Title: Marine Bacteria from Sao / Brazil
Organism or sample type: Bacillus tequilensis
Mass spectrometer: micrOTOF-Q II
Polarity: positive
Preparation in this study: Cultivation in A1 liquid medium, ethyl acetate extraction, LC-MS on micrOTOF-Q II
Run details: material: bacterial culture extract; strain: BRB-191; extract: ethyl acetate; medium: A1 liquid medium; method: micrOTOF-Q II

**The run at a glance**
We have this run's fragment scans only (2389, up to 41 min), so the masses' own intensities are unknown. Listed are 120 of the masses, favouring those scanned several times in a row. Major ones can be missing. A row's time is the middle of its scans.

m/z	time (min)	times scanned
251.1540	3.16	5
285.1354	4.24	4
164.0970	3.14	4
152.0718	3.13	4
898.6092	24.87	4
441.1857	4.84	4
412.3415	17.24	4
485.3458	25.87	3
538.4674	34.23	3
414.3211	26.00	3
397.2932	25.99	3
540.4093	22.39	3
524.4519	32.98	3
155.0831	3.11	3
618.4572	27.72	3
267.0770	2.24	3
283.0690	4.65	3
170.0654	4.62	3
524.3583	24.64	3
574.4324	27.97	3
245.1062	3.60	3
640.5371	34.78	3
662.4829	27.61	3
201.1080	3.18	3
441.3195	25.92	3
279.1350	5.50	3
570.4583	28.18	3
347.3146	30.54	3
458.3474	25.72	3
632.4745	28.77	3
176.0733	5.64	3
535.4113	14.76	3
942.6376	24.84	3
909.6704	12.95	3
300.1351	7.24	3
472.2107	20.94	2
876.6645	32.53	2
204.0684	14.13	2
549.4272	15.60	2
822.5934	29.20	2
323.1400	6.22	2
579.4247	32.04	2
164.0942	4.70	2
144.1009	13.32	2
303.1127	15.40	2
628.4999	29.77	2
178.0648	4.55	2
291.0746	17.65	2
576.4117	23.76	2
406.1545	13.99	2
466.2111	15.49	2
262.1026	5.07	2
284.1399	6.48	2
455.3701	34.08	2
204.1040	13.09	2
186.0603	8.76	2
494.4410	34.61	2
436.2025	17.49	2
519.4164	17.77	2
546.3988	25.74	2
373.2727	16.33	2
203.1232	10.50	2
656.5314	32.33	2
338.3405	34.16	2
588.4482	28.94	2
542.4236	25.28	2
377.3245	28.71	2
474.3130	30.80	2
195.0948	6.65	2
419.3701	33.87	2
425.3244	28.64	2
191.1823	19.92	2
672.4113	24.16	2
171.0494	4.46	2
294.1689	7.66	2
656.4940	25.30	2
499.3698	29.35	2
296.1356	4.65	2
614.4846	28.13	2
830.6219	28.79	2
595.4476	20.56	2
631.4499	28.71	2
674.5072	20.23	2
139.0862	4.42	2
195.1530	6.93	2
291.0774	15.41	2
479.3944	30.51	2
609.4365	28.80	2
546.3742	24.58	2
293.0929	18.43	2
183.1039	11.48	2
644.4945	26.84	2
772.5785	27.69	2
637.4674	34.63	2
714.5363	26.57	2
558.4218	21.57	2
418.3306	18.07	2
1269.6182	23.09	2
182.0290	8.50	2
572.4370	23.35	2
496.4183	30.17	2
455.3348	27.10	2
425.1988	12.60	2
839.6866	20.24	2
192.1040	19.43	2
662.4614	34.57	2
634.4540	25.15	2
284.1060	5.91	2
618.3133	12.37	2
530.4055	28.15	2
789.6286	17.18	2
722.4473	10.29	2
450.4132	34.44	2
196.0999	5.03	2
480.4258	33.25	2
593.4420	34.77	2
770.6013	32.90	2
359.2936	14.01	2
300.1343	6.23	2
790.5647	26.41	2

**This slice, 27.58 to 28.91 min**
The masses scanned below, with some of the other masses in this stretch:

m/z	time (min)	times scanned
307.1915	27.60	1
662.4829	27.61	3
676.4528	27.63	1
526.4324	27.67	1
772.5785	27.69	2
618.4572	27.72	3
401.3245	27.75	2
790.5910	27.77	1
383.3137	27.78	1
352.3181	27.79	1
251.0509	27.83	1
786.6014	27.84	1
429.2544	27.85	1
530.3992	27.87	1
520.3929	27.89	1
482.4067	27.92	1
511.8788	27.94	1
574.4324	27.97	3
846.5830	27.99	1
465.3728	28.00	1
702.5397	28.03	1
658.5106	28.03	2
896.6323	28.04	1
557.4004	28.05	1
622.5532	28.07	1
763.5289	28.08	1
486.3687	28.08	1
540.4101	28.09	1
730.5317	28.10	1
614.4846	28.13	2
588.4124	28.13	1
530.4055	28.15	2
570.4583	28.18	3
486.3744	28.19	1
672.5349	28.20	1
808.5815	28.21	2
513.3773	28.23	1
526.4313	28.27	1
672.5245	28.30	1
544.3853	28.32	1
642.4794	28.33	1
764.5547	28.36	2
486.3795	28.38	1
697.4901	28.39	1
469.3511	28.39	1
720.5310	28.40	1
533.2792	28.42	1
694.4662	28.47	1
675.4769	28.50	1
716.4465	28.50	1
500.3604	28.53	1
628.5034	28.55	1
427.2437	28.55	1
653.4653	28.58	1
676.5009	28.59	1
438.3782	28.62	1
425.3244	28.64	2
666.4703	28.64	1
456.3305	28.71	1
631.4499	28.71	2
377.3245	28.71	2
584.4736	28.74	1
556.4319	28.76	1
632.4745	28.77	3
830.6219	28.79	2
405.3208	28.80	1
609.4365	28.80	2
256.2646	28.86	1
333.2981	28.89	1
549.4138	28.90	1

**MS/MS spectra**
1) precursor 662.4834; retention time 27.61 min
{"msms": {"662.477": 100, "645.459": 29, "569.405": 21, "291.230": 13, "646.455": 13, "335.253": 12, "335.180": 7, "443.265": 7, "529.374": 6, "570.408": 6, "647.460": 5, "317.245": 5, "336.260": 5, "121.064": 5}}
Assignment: Best ion formula, uncertain: C35H68NO10+. (p = 0.82).
Assigned peaks: 121.064 = C8H9O+ | 291.230 = C19H31O2+ | 317.245 = C21H33O2+ | 335.253 = C21H35O3+ | 529.374 = C29H53O8+ | 569.405 = C32H57O8+ | 645.459 = C35H65O10+ | 646.455 = C34H64NO10+ | 662.477 = C35H68NO10+ (precursor)

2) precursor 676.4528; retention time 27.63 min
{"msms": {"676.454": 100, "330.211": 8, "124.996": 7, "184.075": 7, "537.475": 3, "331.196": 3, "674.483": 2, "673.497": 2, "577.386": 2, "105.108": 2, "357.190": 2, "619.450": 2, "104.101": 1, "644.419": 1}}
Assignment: Losses from the precursor: CH4O to 644.419.

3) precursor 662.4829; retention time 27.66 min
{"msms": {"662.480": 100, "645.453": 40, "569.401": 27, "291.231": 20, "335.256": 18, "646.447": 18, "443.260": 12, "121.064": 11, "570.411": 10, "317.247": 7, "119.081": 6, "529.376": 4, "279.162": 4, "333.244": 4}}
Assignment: Best ion formula, uncertain: C35H68NO10+. (p = 0.82).
Assigned peaks: 121.064 = C8H9O+ | 291.231 = C19H31O2+ | 317.247 = C21H33O2+ | 335.256 = C21H35O3+ | 529.376 = C29H53O8+ | 569.401 = C32H57O8+ | 645.453 = C35H65O10+ | 646.447 = C34H64NO10+ | 662.480 = C35H68NO10+ (precursor)

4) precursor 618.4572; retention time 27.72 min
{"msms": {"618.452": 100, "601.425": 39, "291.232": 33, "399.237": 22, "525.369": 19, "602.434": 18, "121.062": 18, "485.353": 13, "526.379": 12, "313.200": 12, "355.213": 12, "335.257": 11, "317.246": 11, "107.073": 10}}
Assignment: Best ion formula, uncertain: C33H64NO9+. (p = 0.82).
Assigned peaks: 291.232 = C19H31O2+ | 313.200 = C17H29O5+ | 317.246 = C21H33O2+ | 335.257 = C21H35O3+ | 601.425 = C33H61O9+ | 618.452 = C33H64NO9+ (precursor)

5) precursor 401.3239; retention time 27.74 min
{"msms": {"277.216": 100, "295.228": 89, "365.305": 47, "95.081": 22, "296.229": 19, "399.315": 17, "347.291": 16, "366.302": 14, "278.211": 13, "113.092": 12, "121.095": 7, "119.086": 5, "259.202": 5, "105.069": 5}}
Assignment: Losses from the precursor: 3 H2O to 347.291. Small ions: 121.095 C4H13N2O2+.

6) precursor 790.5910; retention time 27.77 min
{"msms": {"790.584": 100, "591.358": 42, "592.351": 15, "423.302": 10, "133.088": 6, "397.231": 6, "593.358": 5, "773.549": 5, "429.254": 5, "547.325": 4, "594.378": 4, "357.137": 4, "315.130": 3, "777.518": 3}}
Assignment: Best ion formula, uncertain: C39H84NO14+. The call may need more than this one scan. (p = 0.55).
Assigned peaks: 357.137 = C13H25O11+ | 423.302 = C32H39+ | 547.325 = C24H51O13+ | 591.358 = C26H55O14+ | 592.351 = C25H54NO14+ | 790.584 = C39H84NO14+ (precursor)

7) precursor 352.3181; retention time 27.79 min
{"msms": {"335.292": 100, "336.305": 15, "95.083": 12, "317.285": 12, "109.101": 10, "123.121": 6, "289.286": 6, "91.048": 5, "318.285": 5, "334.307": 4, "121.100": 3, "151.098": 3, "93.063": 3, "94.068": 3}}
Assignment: Ion formula C22H42NO2+; adduct and structure open. (p = 0.99).
Assigned peaks: 109.101 = C8H13+ | 289.286 = C21H37+ | 317.285 = C22H37O+ | 334.307 = C22H40NO+ | 335.292 = C22H39O2+

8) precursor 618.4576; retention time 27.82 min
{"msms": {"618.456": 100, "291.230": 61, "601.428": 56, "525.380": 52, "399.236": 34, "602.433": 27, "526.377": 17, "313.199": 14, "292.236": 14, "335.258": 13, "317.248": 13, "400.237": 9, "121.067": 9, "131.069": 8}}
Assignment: Ion C33H64NO9+, likely [M+NH4]+ of C33H60O9; structure open. (p = 0.81).
Assigned peaks: 131.069 = C6H11O3+ | 291.230 = C19H31O2+ | 313.199 = C17H29O5+ | 317.248 = C21H33O2+ | 335.258 = C21H35O3+ | 525.380 = C30H53O7+ | 601.428 = C33H61O9+ | 618.456 = C33H64NO9+ (precursor)

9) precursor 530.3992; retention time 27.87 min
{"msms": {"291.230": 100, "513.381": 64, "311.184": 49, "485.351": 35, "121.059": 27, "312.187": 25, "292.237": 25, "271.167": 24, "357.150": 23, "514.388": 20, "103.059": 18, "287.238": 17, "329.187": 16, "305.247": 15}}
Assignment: Best ion formula, uncertain: C29H56NO7+. This scan alone may not settle the call.

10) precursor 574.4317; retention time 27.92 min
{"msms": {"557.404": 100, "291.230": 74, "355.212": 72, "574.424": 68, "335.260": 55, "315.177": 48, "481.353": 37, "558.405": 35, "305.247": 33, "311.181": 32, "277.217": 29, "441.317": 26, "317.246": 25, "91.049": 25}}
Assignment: Best ion formula, uncertain: C31H60NO8+. (p = 0.56).
Assigned peaks: 277.217 = C18H29O2+ | 291.230 = C19H31O2+ | 305.247 = C20H33O2+ | 315.177 = C16H27O6+ | 441.317 = C25H45O6+ | 481.353 = C28H49O6+ | 557.404 = C31H57O8+ | 574.424 = C31H60NO8+ (precursor)

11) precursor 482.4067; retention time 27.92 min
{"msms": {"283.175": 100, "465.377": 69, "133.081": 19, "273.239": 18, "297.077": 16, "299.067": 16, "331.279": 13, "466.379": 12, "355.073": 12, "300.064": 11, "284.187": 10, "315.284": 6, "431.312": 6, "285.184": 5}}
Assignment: Best ion formula, uncertain: C25H56NO7+. The call may need more than this one scan. (p = 0.58).
Chance of each structure for C25H52O7 [M+NH4]+: CCCCCCCCCCCCCOCCOCCOCCOCCOCCOCCO, p=0.11 | CCCCCCCCCCCC(C)OCCOCCOCCOCCOCCOCCO (in silico), p=0.04 | something else, p=0.85
Assigned peaks: 283.175 = C12H27O7+ | 465.377 = C25H53O7+

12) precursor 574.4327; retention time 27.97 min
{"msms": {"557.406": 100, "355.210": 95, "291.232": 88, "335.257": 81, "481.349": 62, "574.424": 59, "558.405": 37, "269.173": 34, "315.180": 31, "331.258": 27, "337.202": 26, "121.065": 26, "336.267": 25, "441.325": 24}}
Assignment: Best ion formula, uncertain: C31H60NO8+. (p = 0.56).
Assigned peaks: 121.065 = C8H9O+ | 269.173 = C15H25O4+ | 291.232 = C19H31O2+ | 315.180 = C16H27O6+ | 481.349 = C28H49O6+ | 557.406 = C31H57O8+ | 574.424 = C31H60NO8+ (precursor)

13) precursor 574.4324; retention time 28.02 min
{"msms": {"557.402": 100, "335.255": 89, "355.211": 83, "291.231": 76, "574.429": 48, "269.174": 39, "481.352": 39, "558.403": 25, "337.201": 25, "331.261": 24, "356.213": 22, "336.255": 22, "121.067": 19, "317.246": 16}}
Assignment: Best ion formula, uncertain: C31H60NO8+.

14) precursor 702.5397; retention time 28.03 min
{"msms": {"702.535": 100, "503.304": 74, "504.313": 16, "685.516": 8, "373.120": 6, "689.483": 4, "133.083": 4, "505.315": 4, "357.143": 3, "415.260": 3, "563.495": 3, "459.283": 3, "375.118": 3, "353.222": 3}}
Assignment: Candidate ion formulas, none certain: C41H72N3O6+, score 0.20.

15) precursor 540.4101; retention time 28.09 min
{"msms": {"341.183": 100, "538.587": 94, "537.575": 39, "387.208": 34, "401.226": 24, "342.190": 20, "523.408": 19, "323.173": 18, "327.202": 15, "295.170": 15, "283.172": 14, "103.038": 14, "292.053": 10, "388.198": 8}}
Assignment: Small ions: 103.038 C4H7O3+.

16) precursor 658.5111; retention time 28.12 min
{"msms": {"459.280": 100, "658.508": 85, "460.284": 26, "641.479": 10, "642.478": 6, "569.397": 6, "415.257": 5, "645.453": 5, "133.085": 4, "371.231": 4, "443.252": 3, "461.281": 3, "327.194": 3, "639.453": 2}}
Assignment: Best ion formula, uncertain: C33H72NO11+. The call may need more than this one scan. (p = 0.69).
Chance of each structure for C33H68O11 [M+NH4]+: C13-Alcohol-10-ethoxylate, CCCCCCCCCCCCCOCCOCCOCCOCCOCCOCCOCCOCCOCCOCCO, p=0.26 | CC(C)CCCCCCCCCCOCCOCCOCCOCCOCCOCCOCCOCCOCCOCCO, p=0.07 | something else, p=0.67
Assigned peaks: 133.085 = C6H13O3+ | 459.280 = C20H43O11+ | 641.479 = C33H69O11+ | 642.478 = C32H68NO11+ | 658.508 = C33H72NO11+ (precursor)

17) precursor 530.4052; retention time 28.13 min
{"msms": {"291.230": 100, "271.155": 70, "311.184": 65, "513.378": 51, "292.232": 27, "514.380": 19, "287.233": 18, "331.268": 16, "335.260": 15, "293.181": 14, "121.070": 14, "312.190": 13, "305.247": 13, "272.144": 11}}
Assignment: Best ion formula, uncertain: C29H56NO7+. (p = 0.78).
Assigned peaks: 287.233 = C20H31O+ | 291.230 = C19H31O2+ | 513.378 = C29H53O7+

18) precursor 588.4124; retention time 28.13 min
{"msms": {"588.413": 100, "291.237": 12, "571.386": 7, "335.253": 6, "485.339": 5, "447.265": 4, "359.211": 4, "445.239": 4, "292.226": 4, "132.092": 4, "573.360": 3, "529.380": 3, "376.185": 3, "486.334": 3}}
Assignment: Losses from the precursor: NH3 to 571.386.

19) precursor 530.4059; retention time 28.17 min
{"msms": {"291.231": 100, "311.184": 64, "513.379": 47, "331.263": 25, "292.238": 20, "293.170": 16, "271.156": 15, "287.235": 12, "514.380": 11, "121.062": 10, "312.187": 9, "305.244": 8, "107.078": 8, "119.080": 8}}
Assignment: Best ion formula, uncertain: C29H56NO7+. (p = 0.78).
Assigned peaks: 121.062 = C8H9O+ | 287.235 = C20H31O+ | 291.231 = C19H31O2+ | 513.379 = C29H53O7+

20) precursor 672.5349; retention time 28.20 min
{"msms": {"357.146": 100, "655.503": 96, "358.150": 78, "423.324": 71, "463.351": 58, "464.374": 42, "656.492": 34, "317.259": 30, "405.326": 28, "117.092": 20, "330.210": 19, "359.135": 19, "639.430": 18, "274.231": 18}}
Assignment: Losses from the precursor: NH3 to 655.503. Candidate ion formulas, none certain: C38H75NO6P+, score 0.31.

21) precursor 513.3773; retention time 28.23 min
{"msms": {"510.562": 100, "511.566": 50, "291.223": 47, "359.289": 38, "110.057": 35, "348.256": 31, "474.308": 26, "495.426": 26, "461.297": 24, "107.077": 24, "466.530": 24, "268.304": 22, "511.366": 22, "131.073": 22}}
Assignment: Best ion formula, uncertain: C29H53O7+. Another ion of the same compound would help confirm this. Much of the strong signal is not assigned to this ion.

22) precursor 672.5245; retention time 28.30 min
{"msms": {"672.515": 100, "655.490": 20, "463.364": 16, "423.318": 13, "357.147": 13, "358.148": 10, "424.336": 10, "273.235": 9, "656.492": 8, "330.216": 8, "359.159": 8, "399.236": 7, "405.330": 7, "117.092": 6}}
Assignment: Losses from the precursor: NH3 to 655.490. Small ions: 117.092 C6H13O2+.

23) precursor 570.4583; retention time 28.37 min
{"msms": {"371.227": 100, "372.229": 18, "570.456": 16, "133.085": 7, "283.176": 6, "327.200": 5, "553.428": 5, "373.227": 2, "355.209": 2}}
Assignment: Best ion formula, uncertain: C29H64NO9+. (p = 0.65).
Chance of each structure for C29H60O9 [M+NH4]+: CCCCCCCCCCCC(C)OCCOCCOCCOCCOCCOCCOCCOCCO, p=0.26 | CCCCCCCCCCC(CC)OCCOCCOCCOCCOCCOCCOCCOCCO (in silico), p=0.03 | something else, p=0.71
Assigned peaks: 133.085 = C6H13O3+ | 327.200 = C14H31O8+ | 371.227 = C16H35O9+ | 553.428 = C29H61O9+ | 570.456 = C29H64NO9+ (precursor)

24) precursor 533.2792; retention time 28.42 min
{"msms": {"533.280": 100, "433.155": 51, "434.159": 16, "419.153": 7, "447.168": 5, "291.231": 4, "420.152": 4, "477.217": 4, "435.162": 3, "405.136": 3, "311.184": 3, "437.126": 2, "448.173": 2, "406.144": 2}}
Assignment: Tentative: 2-Anilino-3-methyl-6-(dibutylamino)fluoran (C35H36N2O3, [M+H]+), CCCCN(CCCC)c1ccc2c(c1)Oc1cc(C)c(Nc3ccccc3)cc1C21OC(=O)c2ccccc21, or a close isomer. Belongs to Benzopyrans.
Assigned peaks: 433.155 = C28H21N2O3+ | 447.168 = C29H23N2O3+ | 477.217 = C31H29N2O3+ | 533.280 = C35H37N2O3+ (precursor)

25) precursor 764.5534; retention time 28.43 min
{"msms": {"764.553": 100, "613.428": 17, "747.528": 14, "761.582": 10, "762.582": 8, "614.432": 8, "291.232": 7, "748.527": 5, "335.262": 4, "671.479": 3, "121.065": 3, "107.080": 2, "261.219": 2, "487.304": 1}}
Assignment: Losses from the precursor: NH3 to 747.528. Small ions: 107.080 C3H11N2O2+.

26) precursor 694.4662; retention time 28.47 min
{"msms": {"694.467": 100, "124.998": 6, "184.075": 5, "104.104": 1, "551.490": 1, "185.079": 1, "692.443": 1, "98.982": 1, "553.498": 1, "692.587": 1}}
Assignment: Tentatively the lipid PC 27:1;O2 (C35H68NO10P, [M+H]+). (p = 0.63).
Assigned peaks: 124.998 = C2H6O4P+ | 184.075 = C12H10NO+ | 694.467 = C35H69NO10P+ (precursor)

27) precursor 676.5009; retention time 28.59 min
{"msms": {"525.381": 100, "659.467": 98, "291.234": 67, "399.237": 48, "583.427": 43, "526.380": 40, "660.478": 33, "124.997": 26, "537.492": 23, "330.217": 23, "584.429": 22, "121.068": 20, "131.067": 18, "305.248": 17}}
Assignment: Best ion formula, uncertain: C36H70NO10+. This scan alone may not settle the call. (p = 0.69).
Assigned peaks: 305.248 = C20H33O2+ | 659.467 = C36H67O10+

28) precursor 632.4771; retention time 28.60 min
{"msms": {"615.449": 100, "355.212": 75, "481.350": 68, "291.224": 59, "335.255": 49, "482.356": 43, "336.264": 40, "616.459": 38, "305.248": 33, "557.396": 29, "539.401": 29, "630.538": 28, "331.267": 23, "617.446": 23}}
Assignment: Losses from the precursor: NH3 to 615.449.

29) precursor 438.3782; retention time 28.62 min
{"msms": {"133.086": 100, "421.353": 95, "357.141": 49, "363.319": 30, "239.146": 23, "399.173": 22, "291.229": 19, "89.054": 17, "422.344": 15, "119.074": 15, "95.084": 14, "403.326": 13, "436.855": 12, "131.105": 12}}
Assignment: Best ion formula, uncertain: C23H52NO6+. The call may need more than this one scan. (p = 0.66).
Chance of each structure for C23H48O6 [M+NH4]+: 2-[2-[2-[2-(2-tridecoxyethoxy)ethoxy]ethoxy]ethoxy]ethanol, CCCCCCCCCCCCCOCCOCCOCCOCCOCCO, p=0.17 | something else, p=0.83
Assigned peaks: 95.084 = C7H11+ | 131.105 = C7H15O2+ | 239.146 = C10H23O6+ | 421.353 = C23H49O6+ | 422.344 = C22H48NO6+

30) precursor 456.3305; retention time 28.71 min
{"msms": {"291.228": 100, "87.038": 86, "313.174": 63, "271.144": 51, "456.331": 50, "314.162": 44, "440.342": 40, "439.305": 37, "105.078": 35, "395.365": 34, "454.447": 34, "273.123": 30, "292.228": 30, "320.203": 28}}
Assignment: Losses from the precursor: NH3 to 439.305.

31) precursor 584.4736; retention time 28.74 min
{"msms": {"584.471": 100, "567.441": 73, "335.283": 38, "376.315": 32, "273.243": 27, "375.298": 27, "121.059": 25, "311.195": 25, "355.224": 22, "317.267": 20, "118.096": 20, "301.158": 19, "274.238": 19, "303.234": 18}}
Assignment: Losses from the precursor: NH3 to 567.441. Small ions: 118.096 C4H12N3O+.

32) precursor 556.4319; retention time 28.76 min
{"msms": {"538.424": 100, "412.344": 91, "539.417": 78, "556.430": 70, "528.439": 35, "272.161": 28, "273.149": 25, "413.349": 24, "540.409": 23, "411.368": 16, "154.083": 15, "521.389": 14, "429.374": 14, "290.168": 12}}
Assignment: Losses from the precursor: H2O + NH3 to 521.389.

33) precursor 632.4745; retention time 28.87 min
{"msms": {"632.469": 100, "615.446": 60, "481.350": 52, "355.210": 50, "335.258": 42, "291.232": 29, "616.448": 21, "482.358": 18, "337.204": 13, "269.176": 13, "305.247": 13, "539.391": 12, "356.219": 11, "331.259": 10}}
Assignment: Best ion formula, uncertain: C34H66NO9+. (p = 0.59).
Assigned peaks: 291.232 = C19H31O2+ | 305.247 = C20H33O2+ | 331.259 = C22H35O2+ | 335.258 = C21H35O3+ | 539.391 = C31H55O7+ | 615.446 = C34H63O9+ | 632.469 = C34H66NO9+ (precursor)

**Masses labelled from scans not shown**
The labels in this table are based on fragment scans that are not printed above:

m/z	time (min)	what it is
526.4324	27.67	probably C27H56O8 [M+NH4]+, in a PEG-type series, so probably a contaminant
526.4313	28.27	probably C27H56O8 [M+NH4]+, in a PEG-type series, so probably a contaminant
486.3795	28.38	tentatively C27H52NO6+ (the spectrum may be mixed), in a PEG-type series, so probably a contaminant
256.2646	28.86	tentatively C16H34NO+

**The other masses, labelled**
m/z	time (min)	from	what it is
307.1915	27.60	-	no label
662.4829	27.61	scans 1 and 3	tentatively C35H68NO10+, in a PEG-type series, so probably a contaminant
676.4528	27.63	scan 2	no label
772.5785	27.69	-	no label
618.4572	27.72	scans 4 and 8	probably C33H60O9 [M+NH4]+, in a PEG-type series, so probably a contaminant
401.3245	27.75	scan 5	no label
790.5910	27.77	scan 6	tentatively C39H84NO14+, in a PEG-type series, so probably a contaminant
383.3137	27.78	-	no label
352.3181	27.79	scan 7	C22H42NO2+
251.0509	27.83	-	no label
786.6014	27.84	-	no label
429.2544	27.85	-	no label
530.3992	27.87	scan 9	tentatively C29H56NO7+
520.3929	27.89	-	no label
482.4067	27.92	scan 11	tentatively C25H56NO7+, in a PEG-type series, so probably a contaminant
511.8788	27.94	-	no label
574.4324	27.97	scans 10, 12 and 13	tentatively C31H60NO8+, in a PEG-type series, so probably a contaminant
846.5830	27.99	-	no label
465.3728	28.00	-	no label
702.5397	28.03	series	likely a PEG-type polymer or detergent, one of a series with steps of C2H4O
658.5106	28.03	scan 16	tentatively C33H72NO11+, in a PEG-type series, so probably a contaminant
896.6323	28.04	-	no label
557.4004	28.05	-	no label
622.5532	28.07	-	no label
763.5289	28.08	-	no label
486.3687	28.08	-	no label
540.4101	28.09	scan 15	no label
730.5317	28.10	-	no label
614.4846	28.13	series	likely a PEG-type polymer or detergent, one of a series with steps of C2H4O
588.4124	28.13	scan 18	no label
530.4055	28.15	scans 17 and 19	tentatively C29H56NO7+, in a PEG-type series, so probably a contaminant
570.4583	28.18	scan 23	tentatively C29H64NO9+, in a PEG-type series, so probably a contaminant
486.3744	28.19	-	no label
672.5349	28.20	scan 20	no label
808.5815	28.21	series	likely a PEG-type polymer or detergent, one of a series with steps of C2H4O
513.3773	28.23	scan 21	tentatively C29H53O7+ (the spectrum may be mixed)
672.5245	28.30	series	likely a PEG-type polymer or detergent, one of a series with steps of C2H4O
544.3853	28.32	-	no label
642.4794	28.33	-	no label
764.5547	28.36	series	likely a PEG-type polymer or detergent, one of a series with steps of C2H4O
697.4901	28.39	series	likely a PEG-type polymer or detergent, one of a series with steps of C2H4O
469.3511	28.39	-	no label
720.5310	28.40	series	likely a PEG-type polymer or detergent, one of a series with steps of C2H4O
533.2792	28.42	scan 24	tentatively 2-Anilino-3-methyl-6-(dibutylamino)fluoran or an isomer, C35H36N2O3 [M+H]+, usually a lab contaminant
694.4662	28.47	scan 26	tentatively PC 27:1;O2, C35H68NO10P [M+H]+
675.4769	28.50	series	likely a PEG-type polymer or detergent, one of a series with steps of C2H4O
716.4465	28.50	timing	probably [M+Na]+ of the molecule that gives 694.4662 (tentatively PC 27:1;O2)
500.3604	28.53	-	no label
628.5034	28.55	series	likely a PEG-type polymer or detergent, one of a series with steps of C2H4O
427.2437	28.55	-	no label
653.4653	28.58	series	likely a PEG-type polymer or detergent, one of a series with steps of C2H4O
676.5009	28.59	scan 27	tentatively C36H70NO10+, in a PEG-type series, so probably a contaminant
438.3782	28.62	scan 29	tentatively C23H52NO6+, in a PEG-type series, so probably a contaminant
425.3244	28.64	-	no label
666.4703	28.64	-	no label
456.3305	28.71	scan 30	no label
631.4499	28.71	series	likely a PEG-type polymer or detergent, one of a series with steps of C2H4O
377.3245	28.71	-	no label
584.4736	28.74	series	likely a PEG-type polymer or detergent, one of a series with steps of C2H4O
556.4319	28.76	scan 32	no label
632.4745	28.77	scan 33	tentatively C34H66NO9+, in a PEG-type series, so probably a contaminant
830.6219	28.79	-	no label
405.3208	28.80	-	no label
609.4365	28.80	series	likely a PEG-type polymer or detergent, one of a series with steps of C2H4O
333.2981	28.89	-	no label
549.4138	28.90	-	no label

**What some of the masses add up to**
- At 28.47 min, 2 masses probably come from one molecule, tentatively PC 27:1;O2 (C35H68NO10P): 694.4662 [M+H]+ and 716.4465 [M+Na]+.